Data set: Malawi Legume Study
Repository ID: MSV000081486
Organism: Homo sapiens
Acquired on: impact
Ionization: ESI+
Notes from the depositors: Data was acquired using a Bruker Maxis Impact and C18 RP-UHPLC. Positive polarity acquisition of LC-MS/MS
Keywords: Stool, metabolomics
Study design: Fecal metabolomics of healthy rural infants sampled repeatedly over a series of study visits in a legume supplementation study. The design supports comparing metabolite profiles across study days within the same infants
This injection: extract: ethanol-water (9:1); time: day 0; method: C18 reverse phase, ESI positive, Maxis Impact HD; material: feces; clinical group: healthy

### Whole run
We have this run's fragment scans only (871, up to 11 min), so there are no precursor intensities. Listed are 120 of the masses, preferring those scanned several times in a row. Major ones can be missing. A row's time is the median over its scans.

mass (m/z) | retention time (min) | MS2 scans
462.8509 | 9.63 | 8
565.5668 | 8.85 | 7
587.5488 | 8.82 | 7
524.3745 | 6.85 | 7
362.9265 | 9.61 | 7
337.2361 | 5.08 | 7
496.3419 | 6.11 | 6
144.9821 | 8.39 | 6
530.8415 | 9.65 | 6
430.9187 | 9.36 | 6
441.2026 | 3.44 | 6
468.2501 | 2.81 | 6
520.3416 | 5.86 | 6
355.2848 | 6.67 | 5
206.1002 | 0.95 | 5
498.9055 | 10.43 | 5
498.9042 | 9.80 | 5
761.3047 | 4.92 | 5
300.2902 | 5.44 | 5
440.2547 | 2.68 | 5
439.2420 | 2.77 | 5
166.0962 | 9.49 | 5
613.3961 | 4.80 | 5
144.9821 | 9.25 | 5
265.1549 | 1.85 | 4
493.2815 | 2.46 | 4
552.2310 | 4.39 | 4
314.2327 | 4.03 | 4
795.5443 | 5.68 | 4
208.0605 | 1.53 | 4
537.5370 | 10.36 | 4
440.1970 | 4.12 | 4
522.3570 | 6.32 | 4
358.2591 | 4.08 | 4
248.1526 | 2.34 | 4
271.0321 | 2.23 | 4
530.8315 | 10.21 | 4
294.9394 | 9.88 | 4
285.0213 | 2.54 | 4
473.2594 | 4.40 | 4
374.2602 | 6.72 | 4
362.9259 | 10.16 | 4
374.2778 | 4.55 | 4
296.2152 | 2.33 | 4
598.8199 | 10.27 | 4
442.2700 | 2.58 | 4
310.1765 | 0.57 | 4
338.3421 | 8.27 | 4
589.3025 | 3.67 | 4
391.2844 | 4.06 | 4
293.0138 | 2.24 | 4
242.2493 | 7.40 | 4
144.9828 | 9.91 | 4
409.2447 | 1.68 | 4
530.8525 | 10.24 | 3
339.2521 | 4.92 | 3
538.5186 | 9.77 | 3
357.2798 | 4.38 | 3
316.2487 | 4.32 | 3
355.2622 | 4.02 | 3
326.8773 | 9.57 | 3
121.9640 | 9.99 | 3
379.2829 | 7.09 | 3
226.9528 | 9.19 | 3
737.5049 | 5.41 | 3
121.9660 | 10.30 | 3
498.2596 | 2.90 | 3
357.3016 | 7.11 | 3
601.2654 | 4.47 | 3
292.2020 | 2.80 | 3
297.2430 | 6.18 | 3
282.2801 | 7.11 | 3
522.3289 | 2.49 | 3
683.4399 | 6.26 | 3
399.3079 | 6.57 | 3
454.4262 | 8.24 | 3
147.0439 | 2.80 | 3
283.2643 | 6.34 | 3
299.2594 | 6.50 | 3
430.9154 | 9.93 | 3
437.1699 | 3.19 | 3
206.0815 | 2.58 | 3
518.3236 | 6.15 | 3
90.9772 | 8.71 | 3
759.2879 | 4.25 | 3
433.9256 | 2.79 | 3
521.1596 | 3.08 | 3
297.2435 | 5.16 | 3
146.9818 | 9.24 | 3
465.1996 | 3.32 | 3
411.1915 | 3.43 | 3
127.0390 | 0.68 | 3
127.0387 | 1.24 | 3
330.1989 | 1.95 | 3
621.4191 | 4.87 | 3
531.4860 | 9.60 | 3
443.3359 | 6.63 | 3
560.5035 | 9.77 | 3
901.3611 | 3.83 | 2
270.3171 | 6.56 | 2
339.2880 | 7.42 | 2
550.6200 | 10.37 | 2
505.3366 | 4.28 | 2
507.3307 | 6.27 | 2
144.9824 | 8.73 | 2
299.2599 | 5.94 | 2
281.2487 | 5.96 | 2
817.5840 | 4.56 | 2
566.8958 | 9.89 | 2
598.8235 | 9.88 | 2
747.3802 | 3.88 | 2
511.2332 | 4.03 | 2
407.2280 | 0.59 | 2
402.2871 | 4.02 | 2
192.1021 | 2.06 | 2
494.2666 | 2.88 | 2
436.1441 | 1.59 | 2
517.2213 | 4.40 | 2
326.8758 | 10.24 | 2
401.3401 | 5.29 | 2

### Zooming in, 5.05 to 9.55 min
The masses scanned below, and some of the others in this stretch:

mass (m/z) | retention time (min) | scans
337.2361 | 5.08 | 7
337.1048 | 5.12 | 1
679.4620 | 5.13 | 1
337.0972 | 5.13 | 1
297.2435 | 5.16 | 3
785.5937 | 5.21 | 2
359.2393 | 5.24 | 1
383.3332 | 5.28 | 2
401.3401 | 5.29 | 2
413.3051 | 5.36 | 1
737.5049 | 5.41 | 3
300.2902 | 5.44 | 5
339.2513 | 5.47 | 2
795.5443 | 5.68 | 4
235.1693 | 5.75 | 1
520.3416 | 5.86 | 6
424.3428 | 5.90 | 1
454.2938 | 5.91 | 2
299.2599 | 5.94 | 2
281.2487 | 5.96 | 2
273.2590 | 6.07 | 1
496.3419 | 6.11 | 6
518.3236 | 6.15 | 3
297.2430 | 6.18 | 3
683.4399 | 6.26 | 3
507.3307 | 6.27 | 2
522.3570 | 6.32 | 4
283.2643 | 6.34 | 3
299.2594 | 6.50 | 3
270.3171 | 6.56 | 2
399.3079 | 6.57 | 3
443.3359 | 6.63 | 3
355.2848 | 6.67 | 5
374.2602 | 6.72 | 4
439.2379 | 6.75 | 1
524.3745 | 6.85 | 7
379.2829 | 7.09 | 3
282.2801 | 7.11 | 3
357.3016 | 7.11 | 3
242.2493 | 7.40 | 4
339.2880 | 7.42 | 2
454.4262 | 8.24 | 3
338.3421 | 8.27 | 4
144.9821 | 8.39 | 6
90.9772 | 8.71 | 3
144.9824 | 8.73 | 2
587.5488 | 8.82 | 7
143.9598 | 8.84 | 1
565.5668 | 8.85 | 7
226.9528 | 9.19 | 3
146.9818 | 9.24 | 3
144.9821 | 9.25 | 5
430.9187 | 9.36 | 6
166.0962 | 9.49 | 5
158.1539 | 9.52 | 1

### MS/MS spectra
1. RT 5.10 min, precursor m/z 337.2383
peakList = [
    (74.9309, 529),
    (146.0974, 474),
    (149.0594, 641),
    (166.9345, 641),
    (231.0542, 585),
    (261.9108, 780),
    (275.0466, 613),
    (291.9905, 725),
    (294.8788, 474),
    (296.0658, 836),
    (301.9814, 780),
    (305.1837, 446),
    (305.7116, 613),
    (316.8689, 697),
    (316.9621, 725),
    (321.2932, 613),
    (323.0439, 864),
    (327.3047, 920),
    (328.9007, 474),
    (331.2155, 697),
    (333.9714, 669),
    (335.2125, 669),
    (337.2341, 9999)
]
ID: Tentative composition C20H33O4+. This scan alone may not settle the call.

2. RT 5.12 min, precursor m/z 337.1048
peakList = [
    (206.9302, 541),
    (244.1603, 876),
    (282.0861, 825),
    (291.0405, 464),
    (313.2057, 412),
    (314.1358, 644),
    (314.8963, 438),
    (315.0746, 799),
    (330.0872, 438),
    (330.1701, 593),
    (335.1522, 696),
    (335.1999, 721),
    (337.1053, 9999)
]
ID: Tentative composition C20H17O5+. This scan alone may not settle the call.

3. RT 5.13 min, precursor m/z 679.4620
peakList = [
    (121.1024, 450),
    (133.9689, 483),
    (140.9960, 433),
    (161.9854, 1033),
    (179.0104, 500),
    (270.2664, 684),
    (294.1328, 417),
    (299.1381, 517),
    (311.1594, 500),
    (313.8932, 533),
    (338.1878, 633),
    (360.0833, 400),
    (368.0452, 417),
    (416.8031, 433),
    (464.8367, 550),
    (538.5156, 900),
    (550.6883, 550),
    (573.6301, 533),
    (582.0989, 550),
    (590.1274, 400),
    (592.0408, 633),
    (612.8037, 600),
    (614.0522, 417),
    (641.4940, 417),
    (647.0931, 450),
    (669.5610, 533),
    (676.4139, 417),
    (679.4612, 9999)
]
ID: Tentative composition C33H68NaO12+. This ion alone may not settle the call.

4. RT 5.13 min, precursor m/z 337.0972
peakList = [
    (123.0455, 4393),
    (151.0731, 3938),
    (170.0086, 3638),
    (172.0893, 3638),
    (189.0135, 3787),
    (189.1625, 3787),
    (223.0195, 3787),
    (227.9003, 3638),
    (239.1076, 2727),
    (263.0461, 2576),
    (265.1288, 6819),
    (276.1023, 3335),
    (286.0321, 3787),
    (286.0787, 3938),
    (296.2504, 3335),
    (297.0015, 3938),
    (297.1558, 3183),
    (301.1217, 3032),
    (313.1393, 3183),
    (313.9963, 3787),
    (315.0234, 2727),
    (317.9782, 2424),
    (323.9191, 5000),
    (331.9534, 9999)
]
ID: Mass differences fit HCl to 301.1217. Fragments with one fitting formula: 170.0086 C6H4NO5+. No formula scored well. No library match.

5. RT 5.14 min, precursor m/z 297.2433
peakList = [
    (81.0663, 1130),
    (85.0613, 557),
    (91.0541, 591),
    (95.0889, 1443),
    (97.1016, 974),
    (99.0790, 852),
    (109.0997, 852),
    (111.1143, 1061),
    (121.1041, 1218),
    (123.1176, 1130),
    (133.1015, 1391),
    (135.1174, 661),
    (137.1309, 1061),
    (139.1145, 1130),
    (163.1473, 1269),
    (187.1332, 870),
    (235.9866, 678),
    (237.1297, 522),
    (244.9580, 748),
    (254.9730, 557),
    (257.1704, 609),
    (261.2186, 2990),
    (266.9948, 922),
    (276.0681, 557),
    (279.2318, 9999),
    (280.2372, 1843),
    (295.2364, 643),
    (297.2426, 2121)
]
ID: Ion C18H33O3+, likely [M+H]+ of C18H32O3; structure open. This scan alone may not settle the call.
Annotated peaks: 91.0541: C7H7+ | 97.1016: C7H13+ | 123.1176: C9H15+ | 133.1015: C10H13+ | 135.1174: C10H15+ | 163.1473: C12H19+ | 187.1332: C10H19O3+ | 279.2318: C18H31O2+ loss of H2O

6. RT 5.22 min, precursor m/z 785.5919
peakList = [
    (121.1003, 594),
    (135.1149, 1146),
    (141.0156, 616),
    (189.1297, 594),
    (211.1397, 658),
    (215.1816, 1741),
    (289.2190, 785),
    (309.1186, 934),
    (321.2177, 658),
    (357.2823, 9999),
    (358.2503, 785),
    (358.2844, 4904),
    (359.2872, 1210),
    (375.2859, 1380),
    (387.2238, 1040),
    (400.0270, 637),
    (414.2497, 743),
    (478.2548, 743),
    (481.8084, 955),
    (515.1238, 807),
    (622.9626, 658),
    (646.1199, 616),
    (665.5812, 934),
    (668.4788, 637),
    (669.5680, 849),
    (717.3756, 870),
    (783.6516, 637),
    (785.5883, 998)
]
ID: Ion formula C48H81O8+; adduct and structure open. This scan alone may not settle the call.

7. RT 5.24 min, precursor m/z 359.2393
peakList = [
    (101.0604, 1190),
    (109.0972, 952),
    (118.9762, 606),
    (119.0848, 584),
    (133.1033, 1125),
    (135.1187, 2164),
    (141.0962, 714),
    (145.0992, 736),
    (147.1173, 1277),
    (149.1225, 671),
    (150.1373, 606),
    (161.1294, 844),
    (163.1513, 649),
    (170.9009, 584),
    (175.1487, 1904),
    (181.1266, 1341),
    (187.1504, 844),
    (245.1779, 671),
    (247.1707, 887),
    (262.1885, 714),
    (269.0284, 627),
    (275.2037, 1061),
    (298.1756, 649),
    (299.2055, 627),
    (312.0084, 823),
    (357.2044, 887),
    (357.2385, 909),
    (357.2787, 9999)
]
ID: Fragments with one fitting formula: 147.1173 C11H15+, 101.0604 C5H9O2+. No formula scored well. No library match.

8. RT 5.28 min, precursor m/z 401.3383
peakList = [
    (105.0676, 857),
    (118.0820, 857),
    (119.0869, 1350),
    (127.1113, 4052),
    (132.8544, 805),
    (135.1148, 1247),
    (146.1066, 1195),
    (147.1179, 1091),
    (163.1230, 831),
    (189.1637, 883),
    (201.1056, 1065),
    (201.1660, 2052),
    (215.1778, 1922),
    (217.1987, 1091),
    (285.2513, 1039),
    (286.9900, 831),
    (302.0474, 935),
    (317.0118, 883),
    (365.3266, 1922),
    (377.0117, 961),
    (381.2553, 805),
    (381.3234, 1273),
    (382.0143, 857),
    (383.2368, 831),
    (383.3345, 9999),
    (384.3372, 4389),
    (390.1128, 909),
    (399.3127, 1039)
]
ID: Ion formula C27H45O2+; adduct and structure open. This scan alone may not settle the call.

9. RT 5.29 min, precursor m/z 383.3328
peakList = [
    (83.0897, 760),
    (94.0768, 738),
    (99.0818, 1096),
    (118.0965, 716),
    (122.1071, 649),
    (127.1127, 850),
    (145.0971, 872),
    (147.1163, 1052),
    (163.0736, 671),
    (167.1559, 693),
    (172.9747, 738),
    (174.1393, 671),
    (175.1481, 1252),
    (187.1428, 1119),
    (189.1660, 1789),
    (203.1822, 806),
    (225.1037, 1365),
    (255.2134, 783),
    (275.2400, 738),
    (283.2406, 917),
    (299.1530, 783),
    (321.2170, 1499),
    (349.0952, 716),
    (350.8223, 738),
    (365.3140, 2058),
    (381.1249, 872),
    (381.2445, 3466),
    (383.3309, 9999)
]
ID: Ion formula C27H43O+; adduct and structure open. This scan alone may not settle the call.

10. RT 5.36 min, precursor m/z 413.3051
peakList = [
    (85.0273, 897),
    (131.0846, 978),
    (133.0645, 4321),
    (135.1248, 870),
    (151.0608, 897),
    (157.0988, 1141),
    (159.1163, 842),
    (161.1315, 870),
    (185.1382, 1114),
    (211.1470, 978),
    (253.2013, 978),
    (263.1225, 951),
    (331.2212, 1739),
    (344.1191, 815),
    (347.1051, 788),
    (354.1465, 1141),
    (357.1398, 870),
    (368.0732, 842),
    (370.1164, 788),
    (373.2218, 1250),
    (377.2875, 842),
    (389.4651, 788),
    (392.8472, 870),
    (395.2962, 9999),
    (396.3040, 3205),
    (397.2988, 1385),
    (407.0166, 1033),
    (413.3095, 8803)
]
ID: Mass differences fit H2O to 395.2962. Formula candidates: C27H41O3+ 0.95. Under C27H41O3+: peaks explained: 395.2962 C27H39O2+, 211.1470 C16H19+, 161.1315 C12H17+, 159.1163 C12H15+, 133.0645 C9H9O+, 131.0846 C10H11+, 85.0273 C4H5O2+. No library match.

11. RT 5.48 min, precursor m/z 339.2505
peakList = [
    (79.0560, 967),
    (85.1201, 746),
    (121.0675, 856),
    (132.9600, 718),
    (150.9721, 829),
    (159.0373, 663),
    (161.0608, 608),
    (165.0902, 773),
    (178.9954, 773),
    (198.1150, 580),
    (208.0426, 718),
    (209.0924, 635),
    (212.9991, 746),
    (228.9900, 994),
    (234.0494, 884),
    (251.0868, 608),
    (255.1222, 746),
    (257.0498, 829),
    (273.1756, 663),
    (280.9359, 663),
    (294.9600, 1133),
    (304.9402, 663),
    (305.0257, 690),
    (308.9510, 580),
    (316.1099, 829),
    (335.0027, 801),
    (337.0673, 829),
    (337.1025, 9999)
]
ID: Tentative composition C18H36NaO4+. This scan alone may not settle the call. Some main peaks are unassigned, so the spectrum may be mixed.

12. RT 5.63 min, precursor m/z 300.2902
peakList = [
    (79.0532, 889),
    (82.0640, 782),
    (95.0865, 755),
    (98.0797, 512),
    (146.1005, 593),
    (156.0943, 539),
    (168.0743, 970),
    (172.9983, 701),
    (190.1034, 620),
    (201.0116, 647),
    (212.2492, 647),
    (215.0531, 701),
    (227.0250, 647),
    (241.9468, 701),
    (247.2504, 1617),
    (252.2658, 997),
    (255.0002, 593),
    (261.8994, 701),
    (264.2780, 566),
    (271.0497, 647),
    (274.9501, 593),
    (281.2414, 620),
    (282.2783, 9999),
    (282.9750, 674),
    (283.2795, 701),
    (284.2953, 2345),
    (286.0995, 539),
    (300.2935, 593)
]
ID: Ion C18H38NO2+, likely [M+H]+ of C18H37NO2; structure open.
Annotated peaks: 79.0532: C6H7+ | 82.0640: C5H8N+ | 95.0865: C7H11+ | 282.2783: C18H36NO+ loss of H2O

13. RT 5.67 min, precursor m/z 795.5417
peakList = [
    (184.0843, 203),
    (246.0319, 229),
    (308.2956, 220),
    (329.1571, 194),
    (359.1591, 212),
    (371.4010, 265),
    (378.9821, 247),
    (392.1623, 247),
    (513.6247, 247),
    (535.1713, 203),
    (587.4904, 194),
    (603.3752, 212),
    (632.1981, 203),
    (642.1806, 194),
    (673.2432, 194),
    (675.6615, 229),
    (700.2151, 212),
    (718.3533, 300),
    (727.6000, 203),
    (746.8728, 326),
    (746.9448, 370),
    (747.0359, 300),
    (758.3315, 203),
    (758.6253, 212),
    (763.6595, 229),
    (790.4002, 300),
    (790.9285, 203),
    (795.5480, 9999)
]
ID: Tentative composition C39H80NaO14+. This ion alone may not settle the call.

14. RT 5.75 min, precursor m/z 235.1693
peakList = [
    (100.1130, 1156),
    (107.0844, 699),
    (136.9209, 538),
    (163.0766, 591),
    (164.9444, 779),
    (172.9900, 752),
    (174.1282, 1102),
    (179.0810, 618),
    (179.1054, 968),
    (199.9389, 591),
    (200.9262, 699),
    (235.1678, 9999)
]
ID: Ion formula C15H23O2+; adduct and structure open. This scan alone may not settle the call.

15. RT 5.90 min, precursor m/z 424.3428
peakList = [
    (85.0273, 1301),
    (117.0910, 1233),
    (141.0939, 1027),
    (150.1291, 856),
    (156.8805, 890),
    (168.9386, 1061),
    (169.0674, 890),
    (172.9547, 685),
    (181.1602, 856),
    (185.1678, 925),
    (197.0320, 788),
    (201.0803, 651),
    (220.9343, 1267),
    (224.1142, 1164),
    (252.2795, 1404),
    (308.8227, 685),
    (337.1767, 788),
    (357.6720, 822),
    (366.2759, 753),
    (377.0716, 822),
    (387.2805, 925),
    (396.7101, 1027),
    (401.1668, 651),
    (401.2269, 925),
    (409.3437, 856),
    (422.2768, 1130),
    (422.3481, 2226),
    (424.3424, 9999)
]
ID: Ion formula C25H46NO4+; adduct and structure open. This scan alone may not settle the call.

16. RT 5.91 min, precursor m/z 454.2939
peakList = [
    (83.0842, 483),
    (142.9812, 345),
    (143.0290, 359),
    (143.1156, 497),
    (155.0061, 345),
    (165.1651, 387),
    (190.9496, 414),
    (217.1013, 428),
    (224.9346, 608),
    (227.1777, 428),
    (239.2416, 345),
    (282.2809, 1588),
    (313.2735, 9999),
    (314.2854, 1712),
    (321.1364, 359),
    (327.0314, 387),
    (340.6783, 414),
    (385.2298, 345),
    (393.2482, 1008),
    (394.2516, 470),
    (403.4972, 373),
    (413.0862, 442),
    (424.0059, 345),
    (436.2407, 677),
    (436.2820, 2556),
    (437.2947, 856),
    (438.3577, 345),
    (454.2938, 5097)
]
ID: Likely the lipid LPE 16:0 (C21H44NO7P, [M+H]+).
Annotated peaks: 227.1777: C17H23+ | 282.2809: C18H36NO+ | 313.2735: C19H37O3+ | 436.2820: C21H43NO6P+ loss of H2O | 454.2938: C21H45NO7P+ (precursor)

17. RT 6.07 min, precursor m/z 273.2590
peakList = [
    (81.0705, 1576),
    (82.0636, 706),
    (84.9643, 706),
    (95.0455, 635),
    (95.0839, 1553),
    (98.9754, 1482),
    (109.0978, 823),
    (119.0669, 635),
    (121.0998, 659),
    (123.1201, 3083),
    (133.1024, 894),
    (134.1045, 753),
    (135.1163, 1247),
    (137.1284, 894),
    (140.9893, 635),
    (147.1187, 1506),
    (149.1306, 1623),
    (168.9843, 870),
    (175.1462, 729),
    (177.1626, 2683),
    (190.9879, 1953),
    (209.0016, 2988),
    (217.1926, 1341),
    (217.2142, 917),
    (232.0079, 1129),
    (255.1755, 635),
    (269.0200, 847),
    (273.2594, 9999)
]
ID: Tentative composition C20H33+.

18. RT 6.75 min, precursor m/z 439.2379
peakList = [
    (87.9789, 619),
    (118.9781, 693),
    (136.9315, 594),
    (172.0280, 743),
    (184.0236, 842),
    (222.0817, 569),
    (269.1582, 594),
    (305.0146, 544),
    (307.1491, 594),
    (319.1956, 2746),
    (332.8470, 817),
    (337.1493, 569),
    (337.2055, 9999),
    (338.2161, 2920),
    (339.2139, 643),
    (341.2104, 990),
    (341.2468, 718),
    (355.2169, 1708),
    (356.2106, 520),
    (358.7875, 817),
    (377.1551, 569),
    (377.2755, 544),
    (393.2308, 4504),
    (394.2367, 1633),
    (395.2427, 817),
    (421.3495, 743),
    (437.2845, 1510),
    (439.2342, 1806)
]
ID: Mass differences fit CH2O2 to 393.2308. Formula candidates: C21H35N4O4S+ 0.09. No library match.

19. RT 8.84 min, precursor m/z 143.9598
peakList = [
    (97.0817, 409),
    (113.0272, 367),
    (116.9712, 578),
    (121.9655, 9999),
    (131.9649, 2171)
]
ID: Likely inorganic or metal-containing ion.

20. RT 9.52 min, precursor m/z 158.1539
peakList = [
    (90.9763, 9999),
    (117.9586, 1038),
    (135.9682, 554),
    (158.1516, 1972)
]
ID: Tentative composition C9H20NO+. Some main peaks are unassigned, so the spectrum may be mixed.

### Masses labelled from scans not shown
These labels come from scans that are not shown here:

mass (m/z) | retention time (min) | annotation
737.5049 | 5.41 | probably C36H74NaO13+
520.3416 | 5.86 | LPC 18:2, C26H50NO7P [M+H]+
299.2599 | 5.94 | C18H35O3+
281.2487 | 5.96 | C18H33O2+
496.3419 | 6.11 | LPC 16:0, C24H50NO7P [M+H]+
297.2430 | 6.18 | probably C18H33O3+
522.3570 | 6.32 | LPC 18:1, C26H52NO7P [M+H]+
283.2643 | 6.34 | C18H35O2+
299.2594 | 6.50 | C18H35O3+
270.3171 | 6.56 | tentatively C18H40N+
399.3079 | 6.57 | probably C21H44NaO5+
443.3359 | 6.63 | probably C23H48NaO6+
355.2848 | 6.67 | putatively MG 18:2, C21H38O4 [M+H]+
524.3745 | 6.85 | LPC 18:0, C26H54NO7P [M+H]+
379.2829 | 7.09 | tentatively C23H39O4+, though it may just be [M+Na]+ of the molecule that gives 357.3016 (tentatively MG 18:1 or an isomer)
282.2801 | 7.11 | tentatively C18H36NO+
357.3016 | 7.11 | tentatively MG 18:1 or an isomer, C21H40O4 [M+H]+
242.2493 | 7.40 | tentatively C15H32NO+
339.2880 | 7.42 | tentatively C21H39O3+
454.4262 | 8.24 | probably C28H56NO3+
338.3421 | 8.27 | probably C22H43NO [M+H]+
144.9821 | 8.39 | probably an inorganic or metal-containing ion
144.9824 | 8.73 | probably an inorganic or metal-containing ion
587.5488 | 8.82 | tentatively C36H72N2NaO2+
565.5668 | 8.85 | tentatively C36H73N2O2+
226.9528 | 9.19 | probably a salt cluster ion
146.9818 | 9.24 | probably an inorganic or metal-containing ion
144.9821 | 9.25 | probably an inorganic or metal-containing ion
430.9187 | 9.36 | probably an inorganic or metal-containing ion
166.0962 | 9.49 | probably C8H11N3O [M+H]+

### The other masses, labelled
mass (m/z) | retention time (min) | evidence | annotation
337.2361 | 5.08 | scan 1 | tentatively C20H33O4+
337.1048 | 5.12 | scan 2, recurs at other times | tentatively C20H17O5+ (perhaps background, or a peak's tail)
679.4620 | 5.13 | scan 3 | tentatively C33H68NaO12+
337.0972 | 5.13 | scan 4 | unassigned
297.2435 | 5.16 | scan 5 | probably C18H32O3 [M+H]+
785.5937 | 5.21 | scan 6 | probably C48H81O8+
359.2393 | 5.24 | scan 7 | unassigned
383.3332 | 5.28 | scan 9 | probably C27H43O+
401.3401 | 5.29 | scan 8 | probably C27H45O2+
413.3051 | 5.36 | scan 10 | unassigned
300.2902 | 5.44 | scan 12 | probably C18H37NO2 [M+H]+
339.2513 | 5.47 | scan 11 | tentatively C18H36NaO4+ (the spectrum may be mixed)
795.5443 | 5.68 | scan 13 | tentatively C39H80NaO14+
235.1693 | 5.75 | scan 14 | probably C15H23O2+
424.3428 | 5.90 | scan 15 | probably C25H46NO4+
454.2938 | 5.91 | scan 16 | likely LPE 16:0, C21H44NO7P [M+H]+
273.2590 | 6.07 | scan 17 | tentatively C20H33+
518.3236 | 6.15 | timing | probably [M+Na]+ of the molecule that gives 496.3419 (LPC 16:0)
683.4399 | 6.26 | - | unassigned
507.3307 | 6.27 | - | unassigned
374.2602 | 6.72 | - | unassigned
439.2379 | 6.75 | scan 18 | unassigned
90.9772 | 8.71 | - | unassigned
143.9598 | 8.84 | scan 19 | probably an inorganic or metal-containing ion
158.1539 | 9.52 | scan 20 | tentatively C9H20NO+ (the spectrum may be mixed)

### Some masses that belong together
- At 6.11 min, 2 masses probably come from one molecule, LPC 16:0 (C24H50NO7P): 496.3419 [M+H]+ and 518.3236 [M+Na]+.